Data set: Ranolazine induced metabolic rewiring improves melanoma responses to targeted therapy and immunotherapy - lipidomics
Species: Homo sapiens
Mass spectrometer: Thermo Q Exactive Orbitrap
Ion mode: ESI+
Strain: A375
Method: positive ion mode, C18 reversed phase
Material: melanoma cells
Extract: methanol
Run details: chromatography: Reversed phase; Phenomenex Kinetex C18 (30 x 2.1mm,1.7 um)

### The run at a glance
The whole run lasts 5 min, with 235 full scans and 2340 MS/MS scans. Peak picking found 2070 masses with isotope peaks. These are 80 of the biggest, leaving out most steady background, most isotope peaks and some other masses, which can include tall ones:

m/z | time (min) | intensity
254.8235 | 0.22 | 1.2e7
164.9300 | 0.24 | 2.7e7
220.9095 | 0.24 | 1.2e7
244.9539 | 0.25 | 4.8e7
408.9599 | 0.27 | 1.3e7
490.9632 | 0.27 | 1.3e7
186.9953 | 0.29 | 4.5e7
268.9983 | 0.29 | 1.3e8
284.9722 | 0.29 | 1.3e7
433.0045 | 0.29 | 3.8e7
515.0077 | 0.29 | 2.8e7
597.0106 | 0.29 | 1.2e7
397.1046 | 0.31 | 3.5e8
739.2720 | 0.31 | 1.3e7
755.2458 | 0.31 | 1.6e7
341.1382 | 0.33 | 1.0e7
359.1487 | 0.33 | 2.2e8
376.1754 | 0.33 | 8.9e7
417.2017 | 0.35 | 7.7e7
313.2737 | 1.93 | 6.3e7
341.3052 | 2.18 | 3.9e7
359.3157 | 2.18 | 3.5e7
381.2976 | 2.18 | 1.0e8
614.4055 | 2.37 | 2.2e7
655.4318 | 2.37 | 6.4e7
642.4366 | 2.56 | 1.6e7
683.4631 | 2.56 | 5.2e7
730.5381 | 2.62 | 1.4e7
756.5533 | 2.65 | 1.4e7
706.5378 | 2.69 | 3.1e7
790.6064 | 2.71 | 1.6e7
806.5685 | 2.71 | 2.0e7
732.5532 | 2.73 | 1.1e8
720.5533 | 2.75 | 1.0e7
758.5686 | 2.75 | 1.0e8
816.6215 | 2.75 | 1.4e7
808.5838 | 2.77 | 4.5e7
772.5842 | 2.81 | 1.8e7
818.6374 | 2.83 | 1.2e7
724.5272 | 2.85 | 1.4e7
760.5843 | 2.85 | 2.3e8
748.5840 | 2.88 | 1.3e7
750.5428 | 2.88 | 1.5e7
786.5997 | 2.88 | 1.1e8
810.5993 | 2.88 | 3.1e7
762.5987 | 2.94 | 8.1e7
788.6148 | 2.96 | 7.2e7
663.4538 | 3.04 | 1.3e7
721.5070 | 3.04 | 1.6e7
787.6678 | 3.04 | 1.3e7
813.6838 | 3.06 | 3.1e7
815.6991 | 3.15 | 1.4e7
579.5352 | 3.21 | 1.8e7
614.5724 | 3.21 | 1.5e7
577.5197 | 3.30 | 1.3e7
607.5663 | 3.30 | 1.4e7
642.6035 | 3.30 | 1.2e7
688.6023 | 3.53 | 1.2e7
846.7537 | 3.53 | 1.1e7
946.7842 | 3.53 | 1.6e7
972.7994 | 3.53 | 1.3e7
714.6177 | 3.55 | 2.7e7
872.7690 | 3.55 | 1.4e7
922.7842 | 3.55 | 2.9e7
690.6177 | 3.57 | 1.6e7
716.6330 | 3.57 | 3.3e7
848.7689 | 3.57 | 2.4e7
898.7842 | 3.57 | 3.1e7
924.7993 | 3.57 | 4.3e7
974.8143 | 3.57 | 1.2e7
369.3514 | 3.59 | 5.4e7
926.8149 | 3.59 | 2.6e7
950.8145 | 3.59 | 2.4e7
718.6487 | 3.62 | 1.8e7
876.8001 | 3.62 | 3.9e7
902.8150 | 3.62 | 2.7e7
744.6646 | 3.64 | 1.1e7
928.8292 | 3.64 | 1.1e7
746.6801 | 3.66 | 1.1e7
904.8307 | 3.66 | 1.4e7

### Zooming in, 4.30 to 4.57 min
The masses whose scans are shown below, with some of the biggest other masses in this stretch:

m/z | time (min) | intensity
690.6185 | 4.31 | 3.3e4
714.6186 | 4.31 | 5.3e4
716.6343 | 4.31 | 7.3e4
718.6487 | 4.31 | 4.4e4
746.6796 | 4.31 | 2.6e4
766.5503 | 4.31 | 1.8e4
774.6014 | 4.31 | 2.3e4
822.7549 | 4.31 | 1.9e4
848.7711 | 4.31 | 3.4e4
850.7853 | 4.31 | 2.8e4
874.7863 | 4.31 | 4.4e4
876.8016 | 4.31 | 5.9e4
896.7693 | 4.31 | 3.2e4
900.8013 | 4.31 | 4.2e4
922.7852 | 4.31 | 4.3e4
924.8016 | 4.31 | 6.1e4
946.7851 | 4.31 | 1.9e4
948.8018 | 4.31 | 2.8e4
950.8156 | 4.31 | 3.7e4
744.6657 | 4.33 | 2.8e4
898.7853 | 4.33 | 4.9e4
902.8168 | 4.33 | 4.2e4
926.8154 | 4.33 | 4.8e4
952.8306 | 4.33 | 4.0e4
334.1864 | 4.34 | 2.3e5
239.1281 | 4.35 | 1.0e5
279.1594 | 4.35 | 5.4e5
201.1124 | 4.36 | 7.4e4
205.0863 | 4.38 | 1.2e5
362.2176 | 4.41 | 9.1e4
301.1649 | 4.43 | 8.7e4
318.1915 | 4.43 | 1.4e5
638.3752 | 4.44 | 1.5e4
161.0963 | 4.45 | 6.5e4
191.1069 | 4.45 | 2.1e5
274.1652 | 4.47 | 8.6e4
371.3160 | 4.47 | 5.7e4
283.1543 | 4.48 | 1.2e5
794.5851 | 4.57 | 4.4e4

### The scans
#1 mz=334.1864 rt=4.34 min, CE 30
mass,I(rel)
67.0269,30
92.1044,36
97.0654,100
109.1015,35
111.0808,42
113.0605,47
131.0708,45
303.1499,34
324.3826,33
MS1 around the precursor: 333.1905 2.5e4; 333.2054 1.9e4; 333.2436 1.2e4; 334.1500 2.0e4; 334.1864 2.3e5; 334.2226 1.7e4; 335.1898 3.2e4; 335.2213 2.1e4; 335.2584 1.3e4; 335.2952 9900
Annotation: Likely formula C15H24O7 ([M+NH4]+, ion C15H28NO7+). This scan alone may not settle the call. Estimated probability 0.75.
Peak formulas, by exact mass: 97.0654: C6H9O+; 109.1015: C8H13+; 111.0808: C7H11O+; 113.0605: C6H9O2+; 131.0708: C6H11O3+

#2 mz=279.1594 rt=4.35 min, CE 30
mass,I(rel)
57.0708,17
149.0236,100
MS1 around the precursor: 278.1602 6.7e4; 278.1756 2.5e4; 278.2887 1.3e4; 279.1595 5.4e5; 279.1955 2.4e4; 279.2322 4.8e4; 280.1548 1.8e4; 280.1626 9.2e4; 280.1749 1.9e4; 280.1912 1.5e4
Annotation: [M+H]+ of C16H22O4; a weak lead is Dibutyl phthalate, CCCCOC(=O)c1ccccc1C(=O)OCCCC or something close to it. Estimated probability 0.55.
Peak formulas, by exact mass: 57.0708: C4H9+; 149.0236: C8H5O3+

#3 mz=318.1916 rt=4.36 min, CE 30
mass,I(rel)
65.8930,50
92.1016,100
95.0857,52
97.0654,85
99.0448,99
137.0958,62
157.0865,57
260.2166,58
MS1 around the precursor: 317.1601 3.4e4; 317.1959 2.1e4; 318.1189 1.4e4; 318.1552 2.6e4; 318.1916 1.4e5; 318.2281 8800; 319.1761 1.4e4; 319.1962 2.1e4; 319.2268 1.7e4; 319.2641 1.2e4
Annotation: Tentative composition C15H28NO6+. This scan alone may not settle the call. Estimated probability 0.87.
Peak formulas, by exact mass: 95.0857: C7H11+; 97.0654: C6H9O+; 99.0448: C5H7O2+; 157.0865: C8H13O3+

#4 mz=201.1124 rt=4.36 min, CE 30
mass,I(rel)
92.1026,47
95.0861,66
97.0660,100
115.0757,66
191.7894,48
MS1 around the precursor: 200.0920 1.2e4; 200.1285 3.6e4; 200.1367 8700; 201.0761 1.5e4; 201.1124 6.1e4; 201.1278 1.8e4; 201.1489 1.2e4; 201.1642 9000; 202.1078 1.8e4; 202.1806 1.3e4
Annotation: Likely formula C10H16O4 ([M+H]+, ion C10H17O4+). Estimated probability 0.71. The spectrum may be mixed.
Peak formulas, by exact mass: 95.0861: C7H11+; 97.0660: C6H9O+; 115.0757: C6H11O2+ loss of C4H6O2

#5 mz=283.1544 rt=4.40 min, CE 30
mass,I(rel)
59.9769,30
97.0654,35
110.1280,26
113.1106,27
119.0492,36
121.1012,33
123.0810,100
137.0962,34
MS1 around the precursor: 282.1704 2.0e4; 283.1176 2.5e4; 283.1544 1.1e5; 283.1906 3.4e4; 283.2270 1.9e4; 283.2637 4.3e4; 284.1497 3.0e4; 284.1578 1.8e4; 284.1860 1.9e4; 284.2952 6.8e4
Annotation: Tentative composition C15H23O5+. Estimated probability 0.73. The spectrum may be mixed.
Peak formulas, by exact mass: 97.0654: C6H9O+; 119.0492: C8H7O+; 121.1012: C9H13+; 123.0810: C8H11O+; 137.0962: C9H13O+
Structure candidates for C15H22O5 [M+H]+, most likely first: 27% COC(=O)C(CCC1(C)C(=O)C=CCC1C)C(=O)OC; 73% other

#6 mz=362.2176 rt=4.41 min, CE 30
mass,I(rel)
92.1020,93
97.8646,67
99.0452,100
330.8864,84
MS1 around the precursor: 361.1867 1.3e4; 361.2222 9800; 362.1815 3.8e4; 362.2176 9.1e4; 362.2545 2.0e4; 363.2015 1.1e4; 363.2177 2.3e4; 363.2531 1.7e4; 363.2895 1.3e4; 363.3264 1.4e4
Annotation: Tentative composition C17H32NO7+. Much of the strong signal is not assigned to this ion.

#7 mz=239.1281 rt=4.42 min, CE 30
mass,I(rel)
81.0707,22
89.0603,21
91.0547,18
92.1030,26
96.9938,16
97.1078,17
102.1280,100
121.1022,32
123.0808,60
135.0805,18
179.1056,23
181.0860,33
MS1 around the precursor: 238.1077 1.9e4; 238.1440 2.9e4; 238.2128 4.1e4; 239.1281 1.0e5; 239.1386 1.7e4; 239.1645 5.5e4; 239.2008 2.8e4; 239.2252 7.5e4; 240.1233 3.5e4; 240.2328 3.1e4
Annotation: Tentative composition C13H19O4+. May be an in-source fragment. Estimated probability 0.86. The spectrum may be mixed.
Peak formulas, by exact mass: 81.0707: C6H9+; 89.0603: C4H9O2+; 91.0547: C7H7+; 121.1022: C9H13+; 123.0808: C8H11O+; 135.0805: C9H11O+; 181.0860: C10H13O3+ loss of C3H6O

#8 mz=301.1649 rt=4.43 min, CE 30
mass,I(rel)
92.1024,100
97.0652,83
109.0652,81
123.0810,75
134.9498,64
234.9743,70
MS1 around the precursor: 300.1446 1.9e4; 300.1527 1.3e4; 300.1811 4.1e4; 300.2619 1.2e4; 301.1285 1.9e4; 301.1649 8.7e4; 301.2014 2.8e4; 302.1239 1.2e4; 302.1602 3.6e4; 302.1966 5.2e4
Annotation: Tentative composition C15H25O6+. Another ion of the same compound would help confirm this. Estimated probability 0.69. The spectrum may be mixed.
Peak formulas, by exact mass: 97.0652: C6H9O+; 109.0652: C7H9O+; 123.0810: C8H11O+

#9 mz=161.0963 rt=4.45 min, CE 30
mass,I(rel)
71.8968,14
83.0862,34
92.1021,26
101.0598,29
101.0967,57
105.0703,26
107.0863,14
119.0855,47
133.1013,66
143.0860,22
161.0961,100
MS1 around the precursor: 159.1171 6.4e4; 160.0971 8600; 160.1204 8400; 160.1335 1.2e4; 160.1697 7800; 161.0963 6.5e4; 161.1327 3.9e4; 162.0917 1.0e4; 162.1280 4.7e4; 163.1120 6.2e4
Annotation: Composition C11H13O+; not identified further. Estimated probability 1.00.
Peak formulas, by exact mass: 105.0703: C8H9+ loss of C3H4O; 107.0863: C8H11+ loss of C3H2O; 119.0855: C9H11+ loss of C2H2O; 133.1013: C10H13+ loss of CO; 143.0860: C11H11+ loss of H2O; 161.0961: C11H13O+ precursor

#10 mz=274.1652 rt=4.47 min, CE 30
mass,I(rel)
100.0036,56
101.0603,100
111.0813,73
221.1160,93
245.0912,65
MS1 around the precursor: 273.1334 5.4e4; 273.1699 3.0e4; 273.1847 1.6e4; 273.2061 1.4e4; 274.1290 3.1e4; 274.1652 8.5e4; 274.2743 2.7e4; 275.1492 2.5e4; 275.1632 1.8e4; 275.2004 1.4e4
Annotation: Composition C13H24NO5+; not identified further. This scan alone may not settle the call. Estimated probability 0.98. The spectrum may be mixed.
Peak formulas, by exact mass: 101.0603: C5H9O2+; 111.0813: C7H11O+

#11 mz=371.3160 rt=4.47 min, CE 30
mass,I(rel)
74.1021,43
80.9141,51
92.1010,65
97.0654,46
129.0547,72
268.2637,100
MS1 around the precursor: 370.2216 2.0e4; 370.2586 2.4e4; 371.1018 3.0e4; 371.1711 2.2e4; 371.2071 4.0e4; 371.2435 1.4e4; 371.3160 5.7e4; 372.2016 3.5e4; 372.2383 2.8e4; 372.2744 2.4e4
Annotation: Tentative composition C22H43O4+. This scan alone may not settle the call. Much of the strong signal is not assigned to this ion. The spectrum may be mixed.

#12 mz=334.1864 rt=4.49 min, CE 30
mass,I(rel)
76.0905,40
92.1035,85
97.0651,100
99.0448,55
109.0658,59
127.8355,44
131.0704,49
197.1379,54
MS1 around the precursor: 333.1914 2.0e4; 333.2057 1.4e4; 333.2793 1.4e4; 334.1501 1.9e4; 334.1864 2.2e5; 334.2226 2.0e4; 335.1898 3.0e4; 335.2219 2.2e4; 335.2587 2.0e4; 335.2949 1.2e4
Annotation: Likely formula C15H24O7 ([M+NH4]+, ion C15H28NO7+). This scan alone may not settle the call. Estimated probability 0.75.
Peak formulas, by exact mass: 97.0651: C6H9O+; 99.0448: C5H7O2+; 109.0658: C7H9O+; 131.0704: C6H11O3+

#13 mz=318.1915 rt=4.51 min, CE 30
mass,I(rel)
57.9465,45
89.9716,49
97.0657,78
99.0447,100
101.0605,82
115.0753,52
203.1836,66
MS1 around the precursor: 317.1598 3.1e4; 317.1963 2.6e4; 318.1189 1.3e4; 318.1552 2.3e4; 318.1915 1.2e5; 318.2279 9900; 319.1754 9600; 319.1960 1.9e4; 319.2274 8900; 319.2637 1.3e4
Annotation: Tentative composition C15H28NO6+. Estimated probability 0.74.
Peak formulas, by exact mass: 97.0657: C6H9O+; 99.0447: C5H7O2+; 101.0605: C5H9O2+; 115.0753: C6H11O2+
Structure candidates for C15H24O6 [M+NH4]+, most likely first: 12% C=CC(=O)OCCOCC(C)(C)COCCOC(=O)C=C; 88% other

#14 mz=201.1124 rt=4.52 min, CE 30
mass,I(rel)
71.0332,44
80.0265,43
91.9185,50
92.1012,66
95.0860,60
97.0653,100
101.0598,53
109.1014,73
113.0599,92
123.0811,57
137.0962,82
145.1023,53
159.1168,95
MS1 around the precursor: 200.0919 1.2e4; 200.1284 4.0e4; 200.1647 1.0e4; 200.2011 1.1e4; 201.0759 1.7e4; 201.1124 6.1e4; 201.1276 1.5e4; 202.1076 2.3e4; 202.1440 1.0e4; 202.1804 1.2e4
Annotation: Tentative composition C10H17O4+. Estimated probability 0.62. The spectrum may be mixed.
Peak formulas, by exact mass: 80.0265: C5H4O+•; 95.0860: C7H11+; 97.0653: C6H9O+; 101.0598: C5H9O2+; 109.1014: C8H13+ loss of C2H4O4; 113.0599: C6H9O2+ loss of C4H8O2; 123.0811: C8H11O+ loss of C2H6O3; 137.0962: C9H13O+ loss of CH2O2 + H2O

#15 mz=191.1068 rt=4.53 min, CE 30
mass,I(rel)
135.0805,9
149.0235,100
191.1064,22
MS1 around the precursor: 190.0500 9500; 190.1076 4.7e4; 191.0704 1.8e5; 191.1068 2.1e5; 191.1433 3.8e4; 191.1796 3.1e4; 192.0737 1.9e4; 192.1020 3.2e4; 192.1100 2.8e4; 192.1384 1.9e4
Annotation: Composition C12H15O2+; not identified further. Another ion of the same compound would help confirm this. Much of the strong signal is not assigned to this ion. The spectrum may be mixed.

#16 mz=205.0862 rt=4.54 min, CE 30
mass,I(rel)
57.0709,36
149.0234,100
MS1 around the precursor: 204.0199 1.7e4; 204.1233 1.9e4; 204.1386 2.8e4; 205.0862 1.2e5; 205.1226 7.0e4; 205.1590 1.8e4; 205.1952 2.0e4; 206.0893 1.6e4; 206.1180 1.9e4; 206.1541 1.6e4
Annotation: Composition C12H13O3+; not identified further. Estimated probability 0.92.
Peak formulas, by exact mass: 57.0709: C4H9+; 149.0234: C8H5O3+ loss of C4H8

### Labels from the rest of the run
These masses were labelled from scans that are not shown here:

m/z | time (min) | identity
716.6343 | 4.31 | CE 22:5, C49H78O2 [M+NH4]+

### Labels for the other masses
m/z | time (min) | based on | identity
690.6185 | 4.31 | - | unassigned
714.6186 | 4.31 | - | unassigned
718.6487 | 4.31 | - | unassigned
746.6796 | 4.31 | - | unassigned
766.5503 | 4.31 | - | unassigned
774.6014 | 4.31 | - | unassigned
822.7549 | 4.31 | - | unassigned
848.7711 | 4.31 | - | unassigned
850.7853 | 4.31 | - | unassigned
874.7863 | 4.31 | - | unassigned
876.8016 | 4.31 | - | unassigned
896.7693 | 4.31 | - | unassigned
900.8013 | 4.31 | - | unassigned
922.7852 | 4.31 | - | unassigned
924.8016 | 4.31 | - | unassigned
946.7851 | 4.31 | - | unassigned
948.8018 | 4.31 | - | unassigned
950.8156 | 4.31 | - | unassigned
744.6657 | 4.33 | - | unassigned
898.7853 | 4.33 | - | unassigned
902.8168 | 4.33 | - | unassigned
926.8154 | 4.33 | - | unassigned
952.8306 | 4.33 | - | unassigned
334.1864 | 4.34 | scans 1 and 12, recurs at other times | probably C15H24O7 [M+NH4]+ (perhaps background, or a peak's tail)
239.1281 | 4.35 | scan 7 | tentatively C13H19O4+ (the spectrum may be mixed)
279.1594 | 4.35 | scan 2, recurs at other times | tentatively Dibutyl phthalate or an isomer, C16H22O4 [M+H]+, usually a lab contaminant (perhaps background, or a peak's tail)
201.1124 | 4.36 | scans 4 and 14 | probably C10H16O4 [M+H]+ (the spectrum may be mixed)
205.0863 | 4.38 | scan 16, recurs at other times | C12H13O3+ (perhaps background, or a peak's tail)
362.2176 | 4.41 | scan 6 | tentatively C17H32NO7+ (the spectrum may be mixed)
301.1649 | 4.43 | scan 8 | tentatively C15H25O6+ (the spectrum may be mixed)
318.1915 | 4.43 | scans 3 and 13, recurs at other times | tentatively C15H28NO6+ (perhaps background, or a peak's tail)
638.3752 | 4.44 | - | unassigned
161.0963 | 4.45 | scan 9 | C11H13O+
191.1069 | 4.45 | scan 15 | probably C12H15O2+ (the spectrum may be mixed)
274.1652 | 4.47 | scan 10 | probably C13H24NO5+ (the spectrum may be mixed)
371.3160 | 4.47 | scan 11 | tentatively C22H43O4+ (the spectrum may be mixed)
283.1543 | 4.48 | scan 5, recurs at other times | tentatively C15H23O5+ (the spectrum may be mixed) (perhaps background, or a peak's tail)
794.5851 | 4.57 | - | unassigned